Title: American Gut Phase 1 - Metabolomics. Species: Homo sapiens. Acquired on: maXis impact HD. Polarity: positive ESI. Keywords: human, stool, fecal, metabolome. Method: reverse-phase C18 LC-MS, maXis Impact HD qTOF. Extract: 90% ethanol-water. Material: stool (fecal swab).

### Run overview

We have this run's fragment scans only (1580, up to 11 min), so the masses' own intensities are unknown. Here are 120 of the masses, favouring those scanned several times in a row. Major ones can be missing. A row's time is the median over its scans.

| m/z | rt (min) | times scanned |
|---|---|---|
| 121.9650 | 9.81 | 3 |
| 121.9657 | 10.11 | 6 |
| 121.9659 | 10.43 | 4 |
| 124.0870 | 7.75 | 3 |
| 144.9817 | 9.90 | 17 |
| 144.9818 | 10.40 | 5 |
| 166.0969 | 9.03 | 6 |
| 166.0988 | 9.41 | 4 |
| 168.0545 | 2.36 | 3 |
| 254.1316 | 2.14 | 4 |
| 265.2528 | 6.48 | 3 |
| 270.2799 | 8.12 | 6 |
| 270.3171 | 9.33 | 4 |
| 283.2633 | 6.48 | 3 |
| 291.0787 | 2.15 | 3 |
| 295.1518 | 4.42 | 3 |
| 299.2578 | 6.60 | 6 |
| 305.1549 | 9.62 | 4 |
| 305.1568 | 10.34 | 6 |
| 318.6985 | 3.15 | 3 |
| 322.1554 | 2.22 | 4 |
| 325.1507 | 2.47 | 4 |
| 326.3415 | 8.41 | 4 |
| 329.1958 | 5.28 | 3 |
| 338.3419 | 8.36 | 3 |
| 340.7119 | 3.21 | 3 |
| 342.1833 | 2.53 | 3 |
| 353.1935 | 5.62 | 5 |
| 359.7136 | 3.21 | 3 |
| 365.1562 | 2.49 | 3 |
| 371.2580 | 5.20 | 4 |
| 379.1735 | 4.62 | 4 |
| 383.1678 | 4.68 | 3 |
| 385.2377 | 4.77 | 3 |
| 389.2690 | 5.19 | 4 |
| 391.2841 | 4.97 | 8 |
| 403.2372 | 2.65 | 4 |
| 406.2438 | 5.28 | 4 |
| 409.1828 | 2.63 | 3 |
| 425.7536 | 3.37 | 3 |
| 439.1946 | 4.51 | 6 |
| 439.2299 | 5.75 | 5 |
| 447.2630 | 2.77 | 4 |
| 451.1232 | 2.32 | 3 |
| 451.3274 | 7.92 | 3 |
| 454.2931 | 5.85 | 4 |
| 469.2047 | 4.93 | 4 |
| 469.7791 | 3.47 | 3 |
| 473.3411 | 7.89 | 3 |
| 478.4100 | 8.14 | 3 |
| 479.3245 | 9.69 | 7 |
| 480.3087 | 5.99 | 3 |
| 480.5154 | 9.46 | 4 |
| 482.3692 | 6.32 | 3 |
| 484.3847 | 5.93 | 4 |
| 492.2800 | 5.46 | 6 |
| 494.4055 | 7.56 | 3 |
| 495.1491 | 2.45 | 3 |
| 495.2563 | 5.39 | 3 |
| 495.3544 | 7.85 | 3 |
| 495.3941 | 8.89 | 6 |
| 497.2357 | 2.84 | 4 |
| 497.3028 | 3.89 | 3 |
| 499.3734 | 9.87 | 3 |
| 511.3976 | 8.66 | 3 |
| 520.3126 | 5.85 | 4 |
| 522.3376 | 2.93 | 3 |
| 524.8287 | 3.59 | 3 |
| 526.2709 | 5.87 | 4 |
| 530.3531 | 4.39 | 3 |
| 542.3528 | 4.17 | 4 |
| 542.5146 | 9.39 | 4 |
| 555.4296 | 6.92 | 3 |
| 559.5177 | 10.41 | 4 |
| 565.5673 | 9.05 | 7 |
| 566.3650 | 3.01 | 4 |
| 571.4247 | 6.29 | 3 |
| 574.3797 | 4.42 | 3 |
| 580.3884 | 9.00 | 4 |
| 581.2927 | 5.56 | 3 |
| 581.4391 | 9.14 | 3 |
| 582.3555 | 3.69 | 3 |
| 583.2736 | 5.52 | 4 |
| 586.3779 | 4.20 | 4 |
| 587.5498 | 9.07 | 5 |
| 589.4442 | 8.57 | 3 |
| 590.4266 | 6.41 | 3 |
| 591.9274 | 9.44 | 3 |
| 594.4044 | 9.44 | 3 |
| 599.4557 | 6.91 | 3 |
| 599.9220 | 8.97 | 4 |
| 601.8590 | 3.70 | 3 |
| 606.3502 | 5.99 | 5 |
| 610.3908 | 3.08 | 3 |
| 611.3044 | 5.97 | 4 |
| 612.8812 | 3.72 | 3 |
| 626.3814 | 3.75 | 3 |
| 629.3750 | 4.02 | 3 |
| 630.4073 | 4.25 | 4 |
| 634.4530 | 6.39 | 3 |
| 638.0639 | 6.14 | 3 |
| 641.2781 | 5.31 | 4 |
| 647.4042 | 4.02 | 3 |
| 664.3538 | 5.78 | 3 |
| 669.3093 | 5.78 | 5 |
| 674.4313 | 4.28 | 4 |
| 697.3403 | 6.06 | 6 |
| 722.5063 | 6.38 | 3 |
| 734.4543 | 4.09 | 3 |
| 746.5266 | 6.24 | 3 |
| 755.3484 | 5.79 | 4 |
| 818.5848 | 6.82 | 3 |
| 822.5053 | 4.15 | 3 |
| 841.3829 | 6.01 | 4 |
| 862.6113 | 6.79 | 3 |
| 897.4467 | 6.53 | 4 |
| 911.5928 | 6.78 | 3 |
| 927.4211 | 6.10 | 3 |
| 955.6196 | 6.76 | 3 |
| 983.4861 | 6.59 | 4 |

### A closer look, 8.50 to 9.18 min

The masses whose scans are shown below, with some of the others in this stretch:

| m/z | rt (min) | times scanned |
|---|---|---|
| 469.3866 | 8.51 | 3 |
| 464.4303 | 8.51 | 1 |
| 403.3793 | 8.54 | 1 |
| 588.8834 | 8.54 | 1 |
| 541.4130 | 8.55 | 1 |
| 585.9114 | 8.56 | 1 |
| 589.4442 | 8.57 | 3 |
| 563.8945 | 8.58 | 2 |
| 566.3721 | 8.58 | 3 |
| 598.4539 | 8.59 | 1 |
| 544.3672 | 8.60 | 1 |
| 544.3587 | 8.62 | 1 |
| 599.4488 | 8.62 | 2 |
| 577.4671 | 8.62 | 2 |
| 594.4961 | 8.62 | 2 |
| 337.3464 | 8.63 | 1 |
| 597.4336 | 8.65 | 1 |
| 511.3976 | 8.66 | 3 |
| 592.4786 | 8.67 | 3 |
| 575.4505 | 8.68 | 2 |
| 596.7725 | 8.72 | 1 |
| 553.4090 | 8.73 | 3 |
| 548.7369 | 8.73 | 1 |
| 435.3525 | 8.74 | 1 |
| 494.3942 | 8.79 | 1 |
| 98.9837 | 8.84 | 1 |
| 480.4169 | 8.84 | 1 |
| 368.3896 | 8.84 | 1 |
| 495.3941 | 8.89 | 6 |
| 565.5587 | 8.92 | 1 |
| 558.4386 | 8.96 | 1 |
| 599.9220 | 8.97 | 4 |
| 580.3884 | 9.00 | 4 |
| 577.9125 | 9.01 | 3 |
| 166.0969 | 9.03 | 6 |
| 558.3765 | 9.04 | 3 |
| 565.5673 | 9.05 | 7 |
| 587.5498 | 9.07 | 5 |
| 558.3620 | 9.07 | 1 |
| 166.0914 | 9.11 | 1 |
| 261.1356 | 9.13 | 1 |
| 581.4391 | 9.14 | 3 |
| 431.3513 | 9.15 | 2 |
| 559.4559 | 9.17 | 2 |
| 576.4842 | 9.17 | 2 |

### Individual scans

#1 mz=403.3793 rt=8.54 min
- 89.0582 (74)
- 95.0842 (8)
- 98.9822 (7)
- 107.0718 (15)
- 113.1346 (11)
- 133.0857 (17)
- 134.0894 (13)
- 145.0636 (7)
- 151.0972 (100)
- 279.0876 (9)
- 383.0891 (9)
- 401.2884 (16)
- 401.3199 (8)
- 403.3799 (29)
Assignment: Composition C24H51O4+; not identified further. A better scan would help confirm this.

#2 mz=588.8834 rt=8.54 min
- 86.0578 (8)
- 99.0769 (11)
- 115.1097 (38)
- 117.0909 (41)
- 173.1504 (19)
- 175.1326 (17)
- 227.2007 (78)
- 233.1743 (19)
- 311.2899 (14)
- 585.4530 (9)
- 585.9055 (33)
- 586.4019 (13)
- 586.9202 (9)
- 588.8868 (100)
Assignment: Unknown.

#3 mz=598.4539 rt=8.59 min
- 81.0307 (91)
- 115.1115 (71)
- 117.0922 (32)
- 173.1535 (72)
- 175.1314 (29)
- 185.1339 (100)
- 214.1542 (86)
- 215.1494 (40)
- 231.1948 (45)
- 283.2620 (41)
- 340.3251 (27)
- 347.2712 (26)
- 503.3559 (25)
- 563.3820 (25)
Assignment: Ion formula probably C30H64NO10+. A better scan would help confirm this.

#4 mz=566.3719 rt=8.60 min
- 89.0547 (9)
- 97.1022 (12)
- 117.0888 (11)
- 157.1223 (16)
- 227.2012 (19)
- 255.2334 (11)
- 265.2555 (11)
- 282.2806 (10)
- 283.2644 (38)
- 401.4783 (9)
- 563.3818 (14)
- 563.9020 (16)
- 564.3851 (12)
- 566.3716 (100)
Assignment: Fragments with one fitting formula: 157.1223 C9H17O2+.

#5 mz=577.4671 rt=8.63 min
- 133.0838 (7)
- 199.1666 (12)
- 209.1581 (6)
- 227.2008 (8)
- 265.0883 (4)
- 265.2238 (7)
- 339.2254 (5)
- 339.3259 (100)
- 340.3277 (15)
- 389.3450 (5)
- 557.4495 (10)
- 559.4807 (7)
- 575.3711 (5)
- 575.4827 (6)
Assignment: Ion formula probably C32H65O8+. (p = 0.60).
Annotated peaks:
  227.2008 C14H27O2+
  339.3259 C22H43O2+

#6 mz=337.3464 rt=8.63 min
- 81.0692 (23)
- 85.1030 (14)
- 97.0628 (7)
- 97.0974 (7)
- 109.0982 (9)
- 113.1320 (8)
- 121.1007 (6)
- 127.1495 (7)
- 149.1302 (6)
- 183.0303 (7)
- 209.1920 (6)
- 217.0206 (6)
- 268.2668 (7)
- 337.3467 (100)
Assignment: Ion formula probably C23H45O+. A better scan would help confirm this.

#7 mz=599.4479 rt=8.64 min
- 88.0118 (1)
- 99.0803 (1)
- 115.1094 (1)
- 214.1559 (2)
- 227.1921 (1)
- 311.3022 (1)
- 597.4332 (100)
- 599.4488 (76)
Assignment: Ion formula probably C32H64NaO8+. Another ion of the same compound would help confirm this.

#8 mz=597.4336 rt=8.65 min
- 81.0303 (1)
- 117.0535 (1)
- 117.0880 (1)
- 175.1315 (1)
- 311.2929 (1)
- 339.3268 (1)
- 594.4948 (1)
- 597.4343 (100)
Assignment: Ion formula probably C32H62NaO8+. Another ion of the same compound would help confirm this. (p = 0.72).
Annotated peaks:
  81.0303 C3H6NaO+
  117.0535 C5H9O3+
  175.1315 C9H19O3+
  311.2929 C20H39O2+
  339.3268 C22H43O2+
  597.4343 C32H62NaO8+ (precursor)

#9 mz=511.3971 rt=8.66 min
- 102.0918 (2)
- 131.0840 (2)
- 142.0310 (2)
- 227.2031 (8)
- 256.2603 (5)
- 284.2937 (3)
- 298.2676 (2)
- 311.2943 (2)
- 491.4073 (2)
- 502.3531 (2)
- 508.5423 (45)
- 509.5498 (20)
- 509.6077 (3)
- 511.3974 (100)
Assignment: Ion formula probably C28H56NaO6+. A better scan would help confirm this.

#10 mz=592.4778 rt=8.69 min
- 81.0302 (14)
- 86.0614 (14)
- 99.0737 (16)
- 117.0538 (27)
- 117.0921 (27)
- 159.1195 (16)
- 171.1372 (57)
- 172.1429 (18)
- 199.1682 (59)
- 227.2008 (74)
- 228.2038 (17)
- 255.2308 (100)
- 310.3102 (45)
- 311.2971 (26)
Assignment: Fragments with one fitting formula: 117.0538 C5H9O3+.

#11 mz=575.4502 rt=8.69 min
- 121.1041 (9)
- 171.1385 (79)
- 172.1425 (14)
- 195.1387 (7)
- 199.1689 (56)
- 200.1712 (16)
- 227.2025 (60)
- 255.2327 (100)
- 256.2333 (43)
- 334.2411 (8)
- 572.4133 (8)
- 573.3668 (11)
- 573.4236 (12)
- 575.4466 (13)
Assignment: Ion formula probably C32H63O8+. A better scan would help confirm this. (p = 0.82).
Annotated peaks:
  171.1385 C10H19O2+
  195.1387 C12H19O2+
  199.1689 C12H23O2+
  255.2327 C16H31O2+
  575.4466 C32H63O8+ (precursor)

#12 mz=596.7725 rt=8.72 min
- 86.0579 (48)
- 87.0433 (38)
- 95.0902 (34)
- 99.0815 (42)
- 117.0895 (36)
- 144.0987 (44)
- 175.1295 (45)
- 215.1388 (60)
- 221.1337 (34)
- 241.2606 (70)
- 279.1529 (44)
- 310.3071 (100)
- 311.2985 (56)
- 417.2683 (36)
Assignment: Fragments with one fitting formula: 87.0433 C4H7O2+.

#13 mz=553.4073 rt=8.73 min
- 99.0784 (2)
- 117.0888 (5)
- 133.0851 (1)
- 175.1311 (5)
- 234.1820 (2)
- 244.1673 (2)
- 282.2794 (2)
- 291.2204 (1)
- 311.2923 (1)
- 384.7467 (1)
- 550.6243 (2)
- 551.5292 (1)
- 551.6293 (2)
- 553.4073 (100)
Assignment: Ion formula probably C30H58NaO7+. A better scan would help confirm this.

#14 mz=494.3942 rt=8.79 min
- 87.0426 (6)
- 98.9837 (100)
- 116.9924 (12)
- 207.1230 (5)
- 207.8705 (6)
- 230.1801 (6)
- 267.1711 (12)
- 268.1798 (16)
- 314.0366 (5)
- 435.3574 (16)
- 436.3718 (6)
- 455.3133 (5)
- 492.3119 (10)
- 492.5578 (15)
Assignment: Ion formula probably C26H57NO5P+. A better scan would help confirm this. (p = 0.73).
Annotated peaks:
  98.9837 H4O4P+
  267.1711 C12H28O4P+
  435.3574 C24H52O4P+

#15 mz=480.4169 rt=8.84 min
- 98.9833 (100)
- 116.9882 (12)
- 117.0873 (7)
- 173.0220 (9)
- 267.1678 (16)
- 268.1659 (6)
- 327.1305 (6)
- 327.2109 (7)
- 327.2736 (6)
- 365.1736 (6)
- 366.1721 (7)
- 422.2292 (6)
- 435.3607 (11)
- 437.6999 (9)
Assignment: Likely formula C26H55O4P ([M+NH4]+, ion C26H59NO4P+). (p = 0.76). Class: Organic phosphoric acids and derivatives. A better scan would help confirm this.
Annotated peaks:
  98.9833 H4O4P+
  268.1659 C11H27NO4P+
  435.3607 C24H52O4P+
Ranked candidates for C26H55O4P [M+NH4]+:
  didodecyl ethyl phosphate, CCCCCCCCCCCCOP(=O)(OCC)OCCCCCCCCCCCC 0.26
  something else 0.74

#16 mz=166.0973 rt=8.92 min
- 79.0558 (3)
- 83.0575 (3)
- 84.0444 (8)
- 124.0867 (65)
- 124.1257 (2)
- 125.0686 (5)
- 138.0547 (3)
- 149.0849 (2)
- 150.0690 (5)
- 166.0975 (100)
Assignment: Likely formula C8H11N3O ([M+H]+, ion C8H12N3O+). A better scan would help confirm this. (p = 0.91).
Annotated peaks:
  84.0444 C4H6NO+
  124.0867 C6H10N3+
  166.0975 C8H12N3O+ (precursor)
Ranked candidates for C8H11N3O [M+H]+:
  CC(=O)Nc1cnc(C)nc1C (in silico) 0.07
  N-(2,5-dimethylpyrimidin-4-yl)acetamide, CC(=O)Nc1nc(C)ncc1C (in silico) 0.06
  N-(4,6-dimethylpyrimidin-2-yl)acetamide, CC(=O)Nc1nc(C)cc(C)n1 0.05
  1-(4,6-dimethyl-1,3,5-triazin-2-yl)propan-2-one, CC(=O)Cc1nc(C)nc(C)n1 0.05
  something else 0.77

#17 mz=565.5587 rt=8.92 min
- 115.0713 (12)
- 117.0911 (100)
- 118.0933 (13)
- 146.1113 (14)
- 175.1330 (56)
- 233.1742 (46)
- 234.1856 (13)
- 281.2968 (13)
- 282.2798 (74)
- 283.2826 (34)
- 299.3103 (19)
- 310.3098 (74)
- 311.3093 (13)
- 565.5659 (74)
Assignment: Fragments with one fitting formula: 117.0911 C6H13O2+.

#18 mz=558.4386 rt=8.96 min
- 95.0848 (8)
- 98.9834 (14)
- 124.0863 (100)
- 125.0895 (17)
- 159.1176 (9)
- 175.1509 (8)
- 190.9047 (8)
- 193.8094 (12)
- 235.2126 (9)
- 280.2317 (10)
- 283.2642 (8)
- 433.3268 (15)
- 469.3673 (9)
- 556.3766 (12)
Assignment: Fragments with one fitting formula: 124.0863 C6H10N3+, 95.0848 C7H11+.

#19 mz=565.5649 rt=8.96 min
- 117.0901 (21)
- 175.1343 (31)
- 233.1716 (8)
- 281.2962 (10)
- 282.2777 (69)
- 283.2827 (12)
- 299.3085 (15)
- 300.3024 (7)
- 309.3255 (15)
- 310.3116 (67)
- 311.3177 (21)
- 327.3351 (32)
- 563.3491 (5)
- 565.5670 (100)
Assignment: Ion formula probably C36H73N2O2+. A better scan would help confirm this. (p = 0.82).
Annotated peaks:
  117.0901 C6H13O2+
  175.1343 C12H17N+•
  281.2962 C18H37N2+
  282.2777 C18H36NO+
  309.3255 C20H41N2+
  310.3116 C20H40NO+
  327.3351 C20H43N2O+
  565.5670 C36H73N2O2+ (precursor)
Ranked candidates for C36H72N2O2 [M+H]+:
  N-[2-(hexadecanoylamino)ethyl]octadecanamide, CCCCCCCCCCCCCCCCCC(=O)NCCNC(=O)CCCCCCCCCCCCCCC 0.26
  N-[4-(hexadecanoylamino)butyl]hexadecanamide, CCCCCCCCCCCCCCCC(=O)NCCCCNC(=O)CCCCCCCCCCCCCCC 0.14
  something else 0.60

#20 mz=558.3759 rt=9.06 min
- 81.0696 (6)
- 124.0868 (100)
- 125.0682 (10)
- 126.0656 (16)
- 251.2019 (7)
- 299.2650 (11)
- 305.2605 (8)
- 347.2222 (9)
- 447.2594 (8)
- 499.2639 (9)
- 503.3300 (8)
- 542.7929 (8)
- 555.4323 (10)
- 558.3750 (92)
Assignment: Fragments with one fitting formula: 126.0656 C5H8N3O+, 81.0696 C6H9+.

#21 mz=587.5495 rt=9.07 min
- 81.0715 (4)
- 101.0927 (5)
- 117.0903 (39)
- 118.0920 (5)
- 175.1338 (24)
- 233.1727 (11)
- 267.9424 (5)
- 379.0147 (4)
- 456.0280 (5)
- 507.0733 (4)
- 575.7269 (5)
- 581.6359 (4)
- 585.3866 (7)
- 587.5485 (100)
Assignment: Ion formula probably C36H72N2NaO2+. Another ion of the same compound would help confirm this.

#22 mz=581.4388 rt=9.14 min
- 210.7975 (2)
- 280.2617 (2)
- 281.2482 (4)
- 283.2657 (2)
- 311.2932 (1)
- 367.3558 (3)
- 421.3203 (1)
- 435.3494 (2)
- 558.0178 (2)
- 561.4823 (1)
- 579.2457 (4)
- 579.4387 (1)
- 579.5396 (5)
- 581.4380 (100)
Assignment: Ion formula probably C32H62NaO7+. Another ion of the same compound would help confirm this.

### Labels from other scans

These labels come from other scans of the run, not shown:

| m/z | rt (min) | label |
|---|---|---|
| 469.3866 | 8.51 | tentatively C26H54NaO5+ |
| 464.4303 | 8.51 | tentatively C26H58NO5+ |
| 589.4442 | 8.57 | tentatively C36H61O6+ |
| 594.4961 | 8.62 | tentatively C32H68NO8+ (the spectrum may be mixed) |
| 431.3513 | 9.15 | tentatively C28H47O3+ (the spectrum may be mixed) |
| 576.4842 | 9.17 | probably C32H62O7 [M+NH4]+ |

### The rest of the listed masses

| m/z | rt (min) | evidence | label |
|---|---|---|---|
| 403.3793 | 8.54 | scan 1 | probably C24H51O4+ |
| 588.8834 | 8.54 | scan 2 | unknown |
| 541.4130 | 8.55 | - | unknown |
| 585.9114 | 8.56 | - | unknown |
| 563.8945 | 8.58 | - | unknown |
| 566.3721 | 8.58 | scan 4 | unknown |
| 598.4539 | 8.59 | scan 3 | tentatively C30H64NO10+ |
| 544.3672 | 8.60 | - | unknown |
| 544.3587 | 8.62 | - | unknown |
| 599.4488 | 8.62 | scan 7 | tentatively C32H64NaO8+ |
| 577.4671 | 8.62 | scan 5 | tentatively C32H65O8+ |
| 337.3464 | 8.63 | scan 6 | tentatively C23H45O+ |
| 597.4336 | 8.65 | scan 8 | tentatively C32H62NaO8+ |
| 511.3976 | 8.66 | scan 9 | tentatively C28H56NaO6+ |
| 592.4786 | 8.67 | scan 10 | unknown |
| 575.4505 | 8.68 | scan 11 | tentatively C32H63O8+ |
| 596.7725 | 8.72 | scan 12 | unknown |
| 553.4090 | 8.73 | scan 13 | tentatively C30H58NaO7+ |
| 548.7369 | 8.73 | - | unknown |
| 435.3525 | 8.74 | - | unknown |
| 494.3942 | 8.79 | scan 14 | tentatively C26H57NO5P+ |
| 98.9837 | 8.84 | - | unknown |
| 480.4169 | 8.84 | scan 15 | probably C26H55O4P [M+NH4]+ |
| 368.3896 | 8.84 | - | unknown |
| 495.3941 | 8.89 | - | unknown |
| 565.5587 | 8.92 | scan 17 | unknown |
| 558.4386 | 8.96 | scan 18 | unknown |
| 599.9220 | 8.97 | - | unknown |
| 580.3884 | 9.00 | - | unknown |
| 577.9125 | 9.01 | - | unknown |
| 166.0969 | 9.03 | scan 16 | probably C8H11N3O [M+H]+ |
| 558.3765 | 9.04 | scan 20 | unknown |
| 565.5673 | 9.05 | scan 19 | tentatively C36H73N2O2+ |
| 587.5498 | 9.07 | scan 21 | tentatively C36H72N2NaO2+ |
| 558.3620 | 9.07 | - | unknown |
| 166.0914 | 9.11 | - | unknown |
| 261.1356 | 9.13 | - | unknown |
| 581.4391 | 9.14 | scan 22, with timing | probably [M+Na]+ of the molecule that gives 576.4842 (C32H62O7) |
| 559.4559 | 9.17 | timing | probably [M+H]+ of the molecule that gives 576.4842 (C32H62O7) |

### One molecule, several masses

- At 9.17 min, 3 masses probably come from one molecule, C32H62O7: 576.4842 [M+NH4]+, 559.4559 [M+H]+ and 581.4391 [M+Na]+.